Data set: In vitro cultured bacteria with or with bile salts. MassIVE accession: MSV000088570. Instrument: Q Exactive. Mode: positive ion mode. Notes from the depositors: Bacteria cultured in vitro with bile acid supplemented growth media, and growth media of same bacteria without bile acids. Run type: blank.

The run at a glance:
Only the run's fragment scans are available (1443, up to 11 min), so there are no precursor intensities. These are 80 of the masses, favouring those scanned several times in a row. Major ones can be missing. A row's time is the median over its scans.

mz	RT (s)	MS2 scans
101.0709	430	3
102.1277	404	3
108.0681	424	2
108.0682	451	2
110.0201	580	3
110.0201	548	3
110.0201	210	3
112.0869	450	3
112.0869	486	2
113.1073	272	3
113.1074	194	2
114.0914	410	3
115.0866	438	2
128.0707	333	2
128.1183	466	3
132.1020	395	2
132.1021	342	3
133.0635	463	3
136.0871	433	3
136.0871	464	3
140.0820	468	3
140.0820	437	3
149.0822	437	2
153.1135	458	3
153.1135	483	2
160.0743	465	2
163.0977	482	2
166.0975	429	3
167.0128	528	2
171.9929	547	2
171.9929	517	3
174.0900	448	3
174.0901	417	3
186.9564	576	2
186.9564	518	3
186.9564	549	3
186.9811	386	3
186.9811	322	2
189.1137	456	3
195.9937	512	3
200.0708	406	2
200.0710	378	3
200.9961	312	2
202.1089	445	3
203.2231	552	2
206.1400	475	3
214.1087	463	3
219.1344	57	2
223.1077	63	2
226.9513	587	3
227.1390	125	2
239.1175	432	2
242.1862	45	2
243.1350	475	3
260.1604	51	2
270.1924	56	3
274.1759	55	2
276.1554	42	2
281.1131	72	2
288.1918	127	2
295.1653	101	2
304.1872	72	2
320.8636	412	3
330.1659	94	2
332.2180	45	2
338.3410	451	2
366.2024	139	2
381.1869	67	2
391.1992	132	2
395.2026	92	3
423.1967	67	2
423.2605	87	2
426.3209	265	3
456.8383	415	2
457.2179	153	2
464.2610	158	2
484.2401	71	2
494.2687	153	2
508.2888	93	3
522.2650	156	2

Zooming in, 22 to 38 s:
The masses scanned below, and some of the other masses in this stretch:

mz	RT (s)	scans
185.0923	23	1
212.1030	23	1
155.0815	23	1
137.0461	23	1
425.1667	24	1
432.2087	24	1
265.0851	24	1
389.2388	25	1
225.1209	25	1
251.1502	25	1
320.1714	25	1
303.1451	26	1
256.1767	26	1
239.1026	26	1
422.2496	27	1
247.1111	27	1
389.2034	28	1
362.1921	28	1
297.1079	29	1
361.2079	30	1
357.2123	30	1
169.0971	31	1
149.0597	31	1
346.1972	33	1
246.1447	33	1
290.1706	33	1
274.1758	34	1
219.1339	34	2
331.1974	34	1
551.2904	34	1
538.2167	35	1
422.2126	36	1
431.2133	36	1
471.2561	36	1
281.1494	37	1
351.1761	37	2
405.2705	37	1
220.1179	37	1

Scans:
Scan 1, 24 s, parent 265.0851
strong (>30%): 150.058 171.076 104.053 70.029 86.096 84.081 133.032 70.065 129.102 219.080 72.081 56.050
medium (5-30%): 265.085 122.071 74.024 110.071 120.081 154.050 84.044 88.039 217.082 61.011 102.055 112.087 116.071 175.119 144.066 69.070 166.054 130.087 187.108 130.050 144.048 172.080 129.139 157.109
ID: Likely CSCCC(NC(=O)CC(N)C(=O)O)C(=O)O (C9H16N2O5S, [M+H]+). Confidence 0.76.
Peak formulas, by exact mass: m/z 265.085 precursor; m/z 219.080 C8H15N2O3S+; m/z 217.082 C8H13N2O5+; m/z 187.108 C8H15N2O3+; m/z 171.076 C7H11N2O3+; m/z 166.054 C5H12NO3S+; m/z 154.050 C7H8NO3+; m/z 150.058 C5H12NO2S+; m/z 144.066 C6H10NO3+; m/z 144.048 C6H10NOS+; m/z 133.032 C5H9O2S+; m/z 130.087 C6H12NO2+; m/z 130.050 C5H8NO3+; m/z 129.139 C7H17N2+; m/z 129.102 C6H13N2O+; m/z 120.081 C8H10N+; m/z 116.071 C5H10NO2+; m/z 104.053 C4H10NS+; m/z 102.055 C4H8NO2+; m/z 88.039 C3H6NO2+; m/z 86.096 C5H12N+; m/z 84.081 C5H10N+; m/z 84.044 C4H6NO+; m/z 74.024 C2H4NO2+; m/z 72.081 C4H10N+; m/z 70.065 C4H8N+; m/z 70.029 C3H4NO+; m/z 69.070 C5H9+; m/z 61.011 C2H5S+; m/z 56.050 C3H6N+
Structure candidates for C9H16N2O5S [M+H]+, most likely first: 0.76 CSCCC(NC(=O)CC(N)C(=O)O)C(=O)O; 0.24 other

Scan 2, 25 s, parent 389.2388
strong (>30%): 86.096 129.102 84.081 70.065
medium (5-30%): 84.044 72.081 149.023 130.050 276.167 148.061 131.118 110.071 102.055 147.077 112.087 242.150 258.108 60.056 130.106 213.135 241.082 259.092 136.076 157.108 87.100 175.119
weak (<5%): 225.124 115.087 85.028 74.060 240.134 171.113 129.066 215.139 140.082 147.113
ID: [M+H]+ of C17H32N4O6; a weak lead is Lys-Glu-Ile, CCC(C)C(NC(=O)C(CCC(=O)O)NC(=O)C(N)CCCCN)C(=O)O or something close to it. Confidence 0.51.
Peak formulas, by exact mass: m/z 259.092 C10H15N2O6+; m/z 258.108 C10H16N3O5+; m/z 242.150 C11H20N3O3+; m/z 240.134 C11H18N3O3+; m/z 225.124 C11H17N2O3+; m/z 215.139 C10H19N2O3+; m/z 213.135 C9H17N4O2+; m/z 175.119 C6H15N4O2+; m/z 171.113 C8H15N2O2+; m/z 157.108 C6H13N4O+; m/z 149.023 C8H5O3+; m/z 148.061 C5H10NO4+; m/z 147.113 C6H15N2O2+; m/z 147.077 C5H11N2O3+; m/z 140.082 C6H10N3O+; m/z 136.076 C8H10NO+; m/z 131.118 C6H15N2O+; m/z 130.050 C5H8NO3+; m/z 129.102 C6H13N2O+; m/z 129.066 C5H9N2O2+; m/z 115.087 C5H11N2O+; m/z 112.087 C5H10N3+; m/z 110.071 C5H8N3+; m/z 102.055 C4H8NO2+; m/z 86.096 C5H12N+; m/z 85.028 C4H5O2+; m/z 84.081 C5H10N+; m/z 84.044 C4H6NO+; m/z 74.060 C3H8NO+; m/z 72.081 C4H10N+; m/z 70.065 C4H8N+

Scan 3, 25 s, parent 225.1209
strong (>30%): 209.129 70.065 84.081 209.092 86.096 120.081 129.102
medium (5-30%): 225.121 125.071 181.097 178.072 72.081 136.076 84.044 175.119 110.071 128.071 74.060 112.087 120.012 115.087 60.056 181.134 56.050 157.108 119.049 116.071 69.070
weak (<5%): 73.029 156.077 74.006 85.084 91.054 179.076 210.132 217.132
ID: C9H18N2NaO3+; most likely C9H18N2O3 as [M+Na]+. No structure assigned. Confidence 0.77.
Peak formulas, by exact mass: m/z 225.121 precursor; m/z 136.076 C8H10NO+; m/z 129.102 C6H13N2O+; m/z 128.071 C6H10NO2+; m/z 125.071 C6H9N2O+; m/z 120.081 C8H10N+; m/z 119.049 C8H7O+; m/z 116.071 C5H10NO2+; m/z 115.087 C5H11N2O+; m/z 86.096 C5H12N+; m/z 84.081 C5H10N+; m/z 84.044 C4H6NO+; m/z 74.060 C3H8NO+; m/z 73.029 C3H5O2+; m/z 72.081 C4H10N+; m/z 70.065 C4H8N+; m/z 69.070 C5H9+; m/z 56.050 C3H6N+

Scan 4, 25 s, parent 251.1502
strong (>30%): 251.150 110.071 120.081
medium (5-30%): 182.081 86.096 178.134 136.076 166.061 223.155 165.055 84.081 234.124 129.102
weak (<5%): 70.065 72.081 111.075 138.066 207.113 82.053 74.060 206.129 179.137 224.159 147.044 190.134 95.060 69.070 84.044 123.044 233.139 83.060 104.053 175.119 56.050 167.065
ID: C12H19N4O2+; most likely C12H18N4O2 as [M+H]+. No structure assigned. Confidence 0.76. Likely class: Carboxylic acids and derivatives.
Peak formulas, by exact mass: m/z 251.150 precursor; m/z 234.124 C12H16N3O2+; m/z 223.155 C11H19N4O+; m/z 207.113 C11H15N2O2+; m/z 178.134 C10H16N3+; m/z 166.061 C7H8N3O2+; m/z 138.066 C6H8N3O+; m/z 136.076 C8H10NO+; m/z 129.102 C6H13N2O+; m/z 120.081 C8H10N+; m/z 110.071 C5H8N3+; m/z 86.096 C5H12N+; m/z 84.081 C5H10N+; m/z 74.060 C3H8NO+; m/z 72.081 C4H10N+; m/z 70.065 C4H8N+

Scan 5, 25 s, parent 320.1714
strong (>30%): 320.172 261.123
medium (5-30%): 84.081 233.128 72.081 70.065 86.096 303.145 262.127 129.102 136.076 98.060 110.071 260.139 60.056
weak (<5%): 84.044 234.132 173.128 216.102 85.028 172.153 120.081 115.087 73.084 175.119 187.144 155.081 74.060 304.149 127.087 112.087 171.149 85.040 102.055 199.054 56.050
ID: [M+H]+ of C15H21N5O3; probably N=C(N)NCCCC1NC(=O)C(Cc2ccc(O)cc2)NC1=O or a near isomer. Confidence 0.70.
Peak formulas, by exact mass: m/z 320.172 precursor; m/z 303.145 C15H19N4O3+; m/z 261.123 C14H17N2O3+; m/z 260.139 C14H18N3O2+; m/z 233.128 C13H17N2O2+; m/z 216.102 C13H14NO2+; m/z 173.128 C8H17N2O2+; m/z 136.076 C8H10NO+; m/z 129.102 C6H13N2O+; m/z 120.081 C8H10N+; m/z 110.071 C5H8N3+; m/z 98.060 C5H8NO+; m/z 86.096 C5H12N+; m/z 85.028 C4H5O2+; m/z 84.081 C5H10N+; m/z 84.044 C4H6NO+; m/z 72.081 C4H10N+; m/z 70.065 C4H8N+

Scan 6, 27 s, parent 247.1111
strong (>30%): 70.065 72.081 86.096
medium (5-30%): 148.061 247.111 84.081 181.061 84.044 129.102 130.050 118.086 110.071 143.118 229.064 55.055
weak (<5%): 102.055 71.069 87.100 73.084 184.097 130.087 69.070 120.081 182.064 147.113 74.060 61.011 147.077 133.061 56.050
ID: [M+H]+ of C10H18N2O3S; probably Prolyl-Methionine, CSCCC(NC(=O)C1CCCN1)C(=O)O or a near isomer. Confidence 0.72.
Peak formulas, by exact mass: m/z 247.111 precursor; m/z 143.118 C7H15N2O+; m/z 130.050 C5H8NO3+; m/z 129.102 C6H13N2O+; m/z 118.086 C5H12NO2+; m/z 102.055 C4H8NO2+; m/z 86.096 C5H12N+; m/z 84.081 C5H10N+; m/z 84.044 C4H6NO+; m/z 72.081 C4H10N+; m/z 70.065 C4H8N+; m/z 55.055 C4H7+

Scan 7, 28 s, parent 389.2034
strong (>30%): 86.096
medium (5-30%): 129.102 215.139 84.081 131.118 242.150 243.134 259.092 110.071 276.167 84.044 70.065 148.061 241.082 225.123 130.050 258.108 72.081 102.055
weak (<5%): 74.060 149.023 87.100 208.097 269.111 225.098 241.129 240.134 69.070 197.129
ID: C16H29N4O7+; most likely C16H28N4O7 as [M+H]+. No structure assigned. Confidence 1.00.
Peak formulas, by exact mass: m/z 259.092 C10H15N2O6+; m/z 258.108 C10H16N3O5+; m/z 243.134 C11H19N2O4+; m/z 242.150 C11H20N3O3+; m/z 241.082 C10H13N2O5+; m/z 225.123 C11H17N2O3+; m/z 215.139 C10H19N2O3+; m/z 149.023 C8H5O3+; m/z 148.061 C5H10NO4+; m/z 131.118 C6H15N2O+; m/z 130.050 C5H8NO3+; m/z 129.102 C6H13N2O+; m/z 110.071 C5H8N3+; m/z 102.055 C4H8NO2+; m/z 86.096 C5H12N+; m/z 84.081 C5H10N+; m/z 84.044 C4H6NO+; m/z 74.060 C3H8NO+; m/z 72.081 C4H10N+; m/z 70.065 C4H8N+
Structure candidates for C16H28N4O7 [M+H]+, most likely first: 0.06 Ile-Gln-Glu, CCC(C)C(N)C(=O)NC(CCC(N)=O)C(=O)NC(CCC(=O)O)C(=O)O; 0.04 Leu-Gln-Glu, CC(C)CC(N)C(=O)NC(CCC(N)=O)C(=O)NC(CCC(=O)O)C(=O)O; 0.03 Ile-Glu-Gln, CCC(C)C(N)C(=O)NC(CCC(=O)O)C(=O)NC(CCC(N)=O)C(=O)O; 0.87 other

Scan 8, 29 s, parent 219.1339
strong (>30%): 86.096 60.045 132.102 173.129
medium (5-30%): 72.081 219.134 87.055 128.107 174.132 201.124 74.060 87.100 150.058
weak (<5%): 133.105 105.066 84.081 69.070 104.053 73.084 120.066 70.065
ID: C9H19N2O4+; most likely C9H18N2O4 as [M+H]+. No structure assigned. Confidence 0.99. Likely class: Carboxylic acids and derivatives.
Peak formulas, by exact mass: m/z 219.134 precursor; m/z 201.124 C9H17N2O3+; m/z 173.129 C8H17N2O2+; m/z 132.102 C6H14NO2+; m/z 128.107 C7H14NO+; m/z 87.055 C3H7N2O+; m/z 86.096 C5H12N+; m/z 74.060 C3H8NO+; m/z 72.081 C4H10N+; m/z 60.045 C2H6NO+

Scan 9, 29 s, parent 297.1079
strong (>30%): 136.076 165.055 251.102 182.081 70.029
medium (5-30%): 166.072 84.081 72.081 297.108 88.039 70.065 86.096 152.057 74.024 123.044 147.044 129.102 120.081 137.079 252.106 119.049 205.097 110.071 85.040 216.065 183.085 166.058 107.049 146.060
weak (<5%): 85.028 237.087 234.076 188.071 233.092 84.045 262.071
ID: Tentatively NC(CC(=O)NC(Cc1ccc(O)cc1)C(=O)O)C(=O)O (C13H16N2O6, [M+H]+). Confidence 0.61.
Peak formulas, by exact mass: m/z 297.108 precursor; m/z 251.102 C12H15N2O4+; m/z 216.065 C12H10NO3+; m/z 205.097 C11H13N2O2+; m/z 182.081 C9H12NO3+; m/z 165.055 C9H9O3+; m/z 147.044 C9H7O2+; m/z 146.060 C9H8NO+; m/z 136.076 C8H10NO+; m/z 129.102 C6H13N2O+; m/z 123.044 C7H7O2+; m/z 120.081 C8H10N+; m/z 119.049 C8H7O+; m/z 107.049 C7H7O+; m/z 88.039 C3H6NO2+; m/z 86.096 C5H12N+; m/z 85.040 C3H5N2O+; m/z 84.081 C5H10N+; m/z 74.024 C2H4NO2+; m/z 72.081 C4H10N+; m/z 70.065 C4H8N+; m/z 70.029 C3H4NO+
Structure candidates for C13H16N2O6 [M+H]+, most likely first: 0.61 NC(CC(=O)NC(Cc1ccc(O)cc1)C(=O)O)C(=O)O; 0.09 Aspartyltyrosine, NC(CC(=O)O)C(=O)NC(Cc1ccc(O)cc1)C(=O)O; 0.30 other

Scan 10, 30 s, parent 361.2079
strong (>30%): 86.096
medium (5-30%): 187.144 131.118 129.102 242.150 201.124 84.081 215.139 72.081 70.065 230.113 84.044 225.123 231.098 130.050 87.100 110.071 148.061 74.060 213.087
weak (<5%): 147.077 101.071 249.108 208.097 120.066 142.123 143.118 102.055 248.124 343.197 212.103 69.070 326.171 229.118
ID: [M+H]+ of C15H28N4O6; a weak lead is Leu-Gln-Thr, CC(C)CC(N)C(=O)NC(CCC(N)=O)C(=O)NC(C(=O)O)C(C)O or something close to it. Confidence 0.52.
Peak formulas, by exact mass: m/z 249.108 C9H17N2O6+; m/z 242.150 C11H20N3O3+; m/z 231.098 C9H15N2O5+; m/z 230.113 C9H16N3O4+; m/z 225.123 C11H17N2O3+; m/z 215.139 C10H19N2O3+; m/z 213.087 C9H13N2O4+; m/z 201.124 C9H17N2O3+; m/z 187.144 C9H19N2O2+; m/z 148.061 C5H10NO4+; m/z 147.077 C5H11N2O3+; m/z 131.118 C6H15N2O+; m/z 130.050 C5H8NO3+; m/z 129.102 C6H13N2O+; m/z 110.071 C5H8N3+; m/z 101.071 C4H9N2O+; m/z 86.096 C5H12N+; m/z 84.081 C5H10N+; m/z 84.044 C4H6NO+; m/z 74.060 C3H8NO+; m/z 72.081 C4H10N+; m/z 70.065 C4H8N+
Structure candidates for C15H28N4O6 [M+H]+, most likely first: 0.33 Leu-Gln-Thr, CC(C)CC(N)C(=O)NC(CCC(N)=O)C(=O)NC(C(=O)O)C(C)O; 0.05 Leu-Thr-Gln, CC(C)CC(N)C(=O)NC(C(=O)NC(CCC(N)=O)C(=O)O)C(C)O; 0.05 Ile-Gln-Thr, CCC(C)C(N)C(=O)NC(CCC(N)=O)C(=O)NC(C(=O)O)C(C)O; 0.57 other

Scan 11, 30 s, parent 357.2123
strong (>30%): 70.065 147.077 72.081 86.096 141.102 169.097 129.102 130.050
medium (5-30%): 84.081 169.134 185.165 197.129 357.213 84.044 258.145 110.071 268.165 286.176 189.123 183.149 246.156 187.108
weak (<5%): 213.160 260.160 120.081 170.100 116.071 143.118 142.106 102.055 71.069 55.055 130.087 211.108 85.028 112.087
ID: [M+H]+ of C16H28N4O5; a weak lead is Ile-Pro-Gln, CCC(C)C(N)C(=O)N1CCCC1C(=O)NC(CCC(N)=O)C(=O)O or something close to it. A better scan would help confirm this. Confidence 0.50.
Peak formulas, by exact mass: m/z 357.213 precursor; m/z 286.176 C13H24N3O4+; m/z 268.165 C13H22N3O3+; m/z 260.160 C11H22N3O4+; m/z 258.145 C11H20N3O4+; m/z 213.160 C11H21N2O2+; m/z 197.129 C10H17N2O2+; m/z 189.123 C8H17N2O3+; m/z 187.108 C8H15N2O3+; m/z 185.165 C10H21N2O+; m/z 183.149 C10H19N2O+; m/z 169.134 C9H17N2O+; m/z 169.097 C8H13N2O2+; m/z 147.077 C5H11N2O3+; m/z 141.102 C7H13N2O+; m/z 130.050 C5H8NO3+; m/z 129.102 C6H13N2O+; m/z 120.081 C8H10N+; m/z 110.071 C5H8N3+; m/z 86.096 C5H12N+; m/z 84.081 C5H10N+; m/z 84.044 C4H6NO+; m/z 72.081 C4H10N+; m/z 70.065 C4H8N+
Structure candidates for C16H28N4O5 [M+H]+, most likely first: 0.28 Ile-Pro-Gln, CCC(C)C(N)C(=O)N1CCCC1C(=O)NC(CCC(N)=O)C(=O)O; 0.14 Leu-Pro-Gln, CC(C)CC(N)C(=O)N1CCCC1C(=O)NC(CCC(N)=O)C(=O)O; 0.58 other

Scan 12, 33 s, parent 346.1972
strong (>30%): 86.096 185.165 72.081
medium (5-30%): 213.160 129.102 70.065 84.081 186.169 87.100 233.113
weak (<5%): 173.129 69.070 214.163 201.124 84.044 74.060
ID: C15H28N3O6+; most likely C15H27N3O6 as [M+H]+. No structure assigned. Confidence 0.98.
Peak formulas, by exact mass: m/z 233.113 C9H17N2O5+; m/z 213.160 C11H21N2O2+; m/z 185.165 C10H21N2O+; m/z 129.102 C6H13N2O+; m/z 86.096 C5H12N+; m/z 84.081 C5H10N+; m/z 72.081 C4H10N+; m/z 70.065 C4H8N+
Structure candidates for C15H27N3O6 [M+H]+, most likely first: 0.11 Val-Leu-Asp, CC(C)CC(NC(=O)C(N)C(C)C)C(=O)NC(CC(=O)O)C(=O)O; 0.05 Val-Ile-Asp, CCC(C)C(NC(=O)C(N)C(C)C)C(=O)NC(CC(=O)O)C(=O)O; 0.03 Leu-Val-Asp, CC(C)CC(N)C(=O)NC(C(=O)NC(CC(=O)O)C(=O)O)C(C)C; 0.81 other

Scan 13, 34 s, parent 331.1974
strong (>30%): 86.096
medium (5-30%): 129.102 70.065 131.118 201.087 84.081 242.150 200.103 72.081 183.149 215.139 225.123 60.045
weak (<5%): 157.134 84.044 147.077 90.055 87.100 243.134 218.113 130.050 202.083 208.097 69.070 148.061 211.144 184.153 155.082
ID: [M+H]+ of C14H26N4O5; a weak lead is Leu-Gln-Ala, CC(C)CC(N)C(=O)NC(CCC(N)=O)C(=O)NC(C)C(=O)O or something close to it. Confidence 0.51.
Peak formulas, by exact mass: m/z 243.134 C11H19N2O4+; m/z 242.150 C11H20N3O3+; m/z 225.123 C11H17N2O3+; m/z 218.113 C8H16N3O4+; m/z 215.139 C10H19N2O3+; m/z 201.087 C8H13N2O4+; m/z 200.103 C8H14N3O3+; m/z 183.149 C10H19N2O+; m/z 157.134 C8H17N2O+; m/z 147.077 C5H11N2O3+; m/z 131.118 C6H15N2O+; m/z 129.102 C6H13N2O+; m/z 90.055 C3H8NO2+; m/z 86.096 C5H12N+; m/z 84.081 C5H10N+; m/z 84.044 C4H6NO+; m/z 72.081 C4H10N+; m/z 70.065 C4H8N+; m/z 60.045 C2H6NO+

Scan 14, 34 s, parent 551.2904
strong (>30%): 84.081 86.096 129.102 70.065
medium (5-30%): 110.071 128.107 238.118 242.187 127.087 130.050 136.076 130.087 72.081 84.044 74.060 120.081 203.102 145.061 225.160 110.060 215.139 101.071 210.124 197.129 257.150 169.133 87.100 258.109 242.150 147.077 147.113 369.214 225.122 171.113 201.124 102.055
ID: Low-mass fragments fit 171.113 C8H15N2O2+, 169.133 C9H17N2O+, 147.113 C6H15N2O2+, 147.077 C5H11N2O3+, 145.061 C5H9N2O3+, 136.076 C8H10NO+, 130.087 C6H12NO2+, 130.050 C5H8NO3+, 129.102 C6H13N2O+, 128.107 C7H14NO+, 127.087 C6H11N2O+, 120.081 C8H10N+, 110.071 C5H8N3+, 110.060 C6H8NO+, 102.055 C4H8NO2+, 101.071 C4H9N2O+, 86.096 C5H12N+, 84.081 C5H10N+, 84.044 C4H6NO+, 74.060 C3H8NO+, 72.081 C4H10N+, 70.065 C4H8N+.

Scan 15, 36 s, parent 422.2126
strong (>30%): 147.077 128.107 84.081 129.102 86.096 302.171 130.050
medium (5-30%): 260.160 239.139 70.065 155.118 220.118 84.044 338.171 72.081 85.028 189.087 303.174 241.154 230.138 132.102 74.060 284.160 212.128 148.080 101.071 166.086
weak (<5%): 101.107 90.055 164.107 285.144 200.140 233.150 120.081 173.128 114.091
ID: C17H32N3O9+; most likely C17H31N3O9 as [M+H]+. No structure assigned. Confidence 0.78.
Peak formulas, by exact mass: m/z 338.171 C16H24N3O5+; m/z 302.171 C13H24N3O5+; m/z 285.144 C13H21N2O5+; m/z 284.160 C13H22N3O4+; m/z 260.160 C11H22N3O4+; m/z 241.154 C12H21N2O3+; m/z 239.139 C12H19N2O3+; m/z 233.150 C10H21N2O4+; m/z 230.138 C11H20NO4+; m/z 220.118 C9H18NO5+; m/z 212.128 C11H18NO3+; m/z 200.140 C9H18N3O2+; m/z 189.087 C7H13N2O4+; m/z 173.128 C8H17N2O2+; m/z 166.086 C9H12NO2+; m/z 164.107 C10H14NO+; m/z 155.118 C8H15N2O+; m/z 147.077 C5H11N2O3+; m/z 132.102 C6H14NO2+; m/z 130.050 C5H8NO3+; m/z 129.102 C6H13N2O+; m/z 128.107 C7H14NO+; m/z 120.081 C8H10N+; m/z 101.107 C5H13N2+; m/z 101.071 C4H9N2O+; m/z 90.055 C3H8NO2+; m/z 86.096 C5H12N+; m/z 85.028 C4H5O2+; m/z 84.081 C5H10N+; m/z 84.044 C4H6NO+; m/z 74.060 C3H8NO+; m/z 72.081 C4H10N+; m/z 70.065 C4H8N+

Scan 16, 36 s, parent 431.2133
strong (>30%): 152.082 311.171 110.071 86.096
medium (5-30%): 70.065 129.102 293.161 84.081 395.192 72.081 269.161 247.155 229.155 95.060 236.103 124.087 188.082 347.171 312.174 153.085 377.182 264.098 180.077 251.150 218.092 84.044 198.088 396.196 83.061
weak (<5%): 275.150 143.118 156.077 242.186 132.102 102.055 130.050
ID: C18H31N4O8+; most likely C18H30N4O8 as [M+H]+. No structure assigned. Confidence 0.78.
Peak formulas, by exact mass: m/z 395.192 C18H27N4O6+; m/z 377.182 C18H25N4O5+; m/z 275.150 C13H23O6+; m/z 269.161 C12H21N4O3+; m/z 251.150 C12H19N4O2+; m/z 242.186 C12H24N3O2+; m/z 236.103 C11H14N3O3+; m/z 229.155 C11H21N2O3+; m/z 218.092 C11H12N3O2+; m/z 198.088 C8H12N3O3+; m/z 188.082 C10H10N3O+; m/z 180.077 C8H10N3O2+; m/z 156.077 C6H10N3O2+; m/z 152.082 C7H10N3O+; m/z 143.118 C7H15N2O+; m/z 132.102 C6H14NO2+; m/z 130.050 C5H8NO3+; m/z 129.102 C6H13N2O+; m/z 124.087 C6H10N3+; m/z 110.071 C5H8N3+; m/z 102.055 C4H8NO2+; m/z 95.060 C5H7N2+; m/z 86.096 C5H12N+; m/z 84.081 C5H10N+; m/z 84.044 C4H6NO+; m/z 83.061 C4H7N2+; m/z 72.081 C4H10N+; m/z 70.065 C4H8N+
Structure candidates for C18H30N4O8 [M+H]+, most likely first: 0.06 CC(C)CC(NC(=O)C(Cc1c[nH]cn1)NCC1(O)OC(CO)C(O)C1O)C(=O)O (in silico); 0.05 CC(C)CC(NC(=O)C(Cc1cnc[nH]1)NC1OC(CO)C(O)C(O)C1O)C(=O)O; 0.03 CCC(C)C(NC(=O)C(Cc1c[nH]cn1)NCC1(O)OC(CO)C(O)C1O)C(=O)O (in silico); 0.86 other

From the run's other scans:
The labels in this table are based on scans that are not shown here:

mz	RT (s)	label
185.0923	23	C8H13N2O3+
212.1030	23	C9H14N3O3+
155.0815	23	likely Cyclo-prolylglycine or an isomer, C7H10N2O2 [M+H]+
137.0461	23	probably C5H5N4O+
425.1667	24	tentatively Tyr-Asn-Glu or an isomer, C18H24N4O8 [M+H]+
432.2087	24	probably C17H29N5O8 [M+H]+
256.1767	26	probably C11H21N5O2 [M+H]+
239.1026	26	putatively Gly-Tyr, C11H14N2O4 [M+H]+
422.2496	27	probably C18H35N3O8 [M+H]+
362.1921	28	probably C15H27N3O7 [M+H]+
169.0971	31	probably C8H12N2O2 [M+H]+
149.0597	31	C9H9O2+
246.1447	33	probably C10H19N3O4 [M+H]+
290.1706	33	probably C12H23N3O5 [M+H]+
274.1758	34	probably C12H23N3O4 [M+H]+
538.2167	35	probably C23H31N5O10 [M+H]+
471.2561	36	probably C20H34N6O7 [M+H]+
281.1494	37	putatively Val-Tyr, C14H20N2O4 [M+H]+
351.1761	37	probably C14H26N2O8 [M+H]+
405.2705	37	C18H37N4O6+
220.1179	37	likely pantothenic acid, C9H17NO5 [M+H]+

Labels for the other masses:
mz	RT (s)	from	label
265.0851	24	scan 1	likely CSCCC(NC(=O)CC(N)C(=O)O)C(=O)O, C9H16N2O5S [M+H]+
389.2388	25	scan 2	tentatively Lys-Glu-Ile or an isomer, C17H32N4O6 [M+H]+
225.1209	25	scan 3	probably C9H18N2O3 [M+Na]+
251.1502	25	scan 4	probably C12H18N4O2 [M+H]+
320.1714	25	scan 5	likely N=C(N)NCCCC1NC(=O)C(Cc2ccc(O)cc2)NC1=O or an isomer, C15H21N5O3 [M+H]+
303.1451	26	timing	probably [M+H-NH3]+ of the molecule that gives 320.1714 (likely N=C(N)NCCCC1NC(=O)C(Cc2ccc(O)cc2)NC1=O or an isomer)
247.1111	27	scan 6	likely Prolyl-Methionine or an isomer, C10H18N2O3S [M+H]+
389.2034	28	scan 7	probably C16H28N4O7 [M+H]+
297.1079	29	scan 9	tentatively NC(CC(=O)NC(Cc1ccc(O)cc1)C(=O)O)C(=O)O, C13H16N2O6 [M+H]+
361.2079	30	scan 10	tentatively Leu-Gln-Thr or an isomer, C15H28N4O6 [M+H]+
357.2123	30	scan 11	tentatively Ile-Pro-Gln or an isomer, C16H28N4O5 [M+H]+
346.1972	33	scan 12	probably C15H27N3O6 [M+H]+
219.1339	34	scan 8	probably C9H18N2O4 [M+H]+
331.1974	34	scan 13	tentatively Leu-Gln-Ala or an isomer, C14H26N4O5 [M+H]+
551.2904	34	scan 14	unknown
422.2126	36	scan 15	probably C17H31N3O9 [M+H]+
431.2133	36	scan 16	probably C18H30N4O8 [M+H]+

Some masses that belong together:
- At 25 s, 2 masses probably come from one molecule, likely N=C(N)NCCCC1NC(=O)C(Cc2ccc(O)cc2)NC1=O or an isomer (C15H21N5O3): 320.1714 [M+H]+ and 303.1451 [M+H-NH3]+.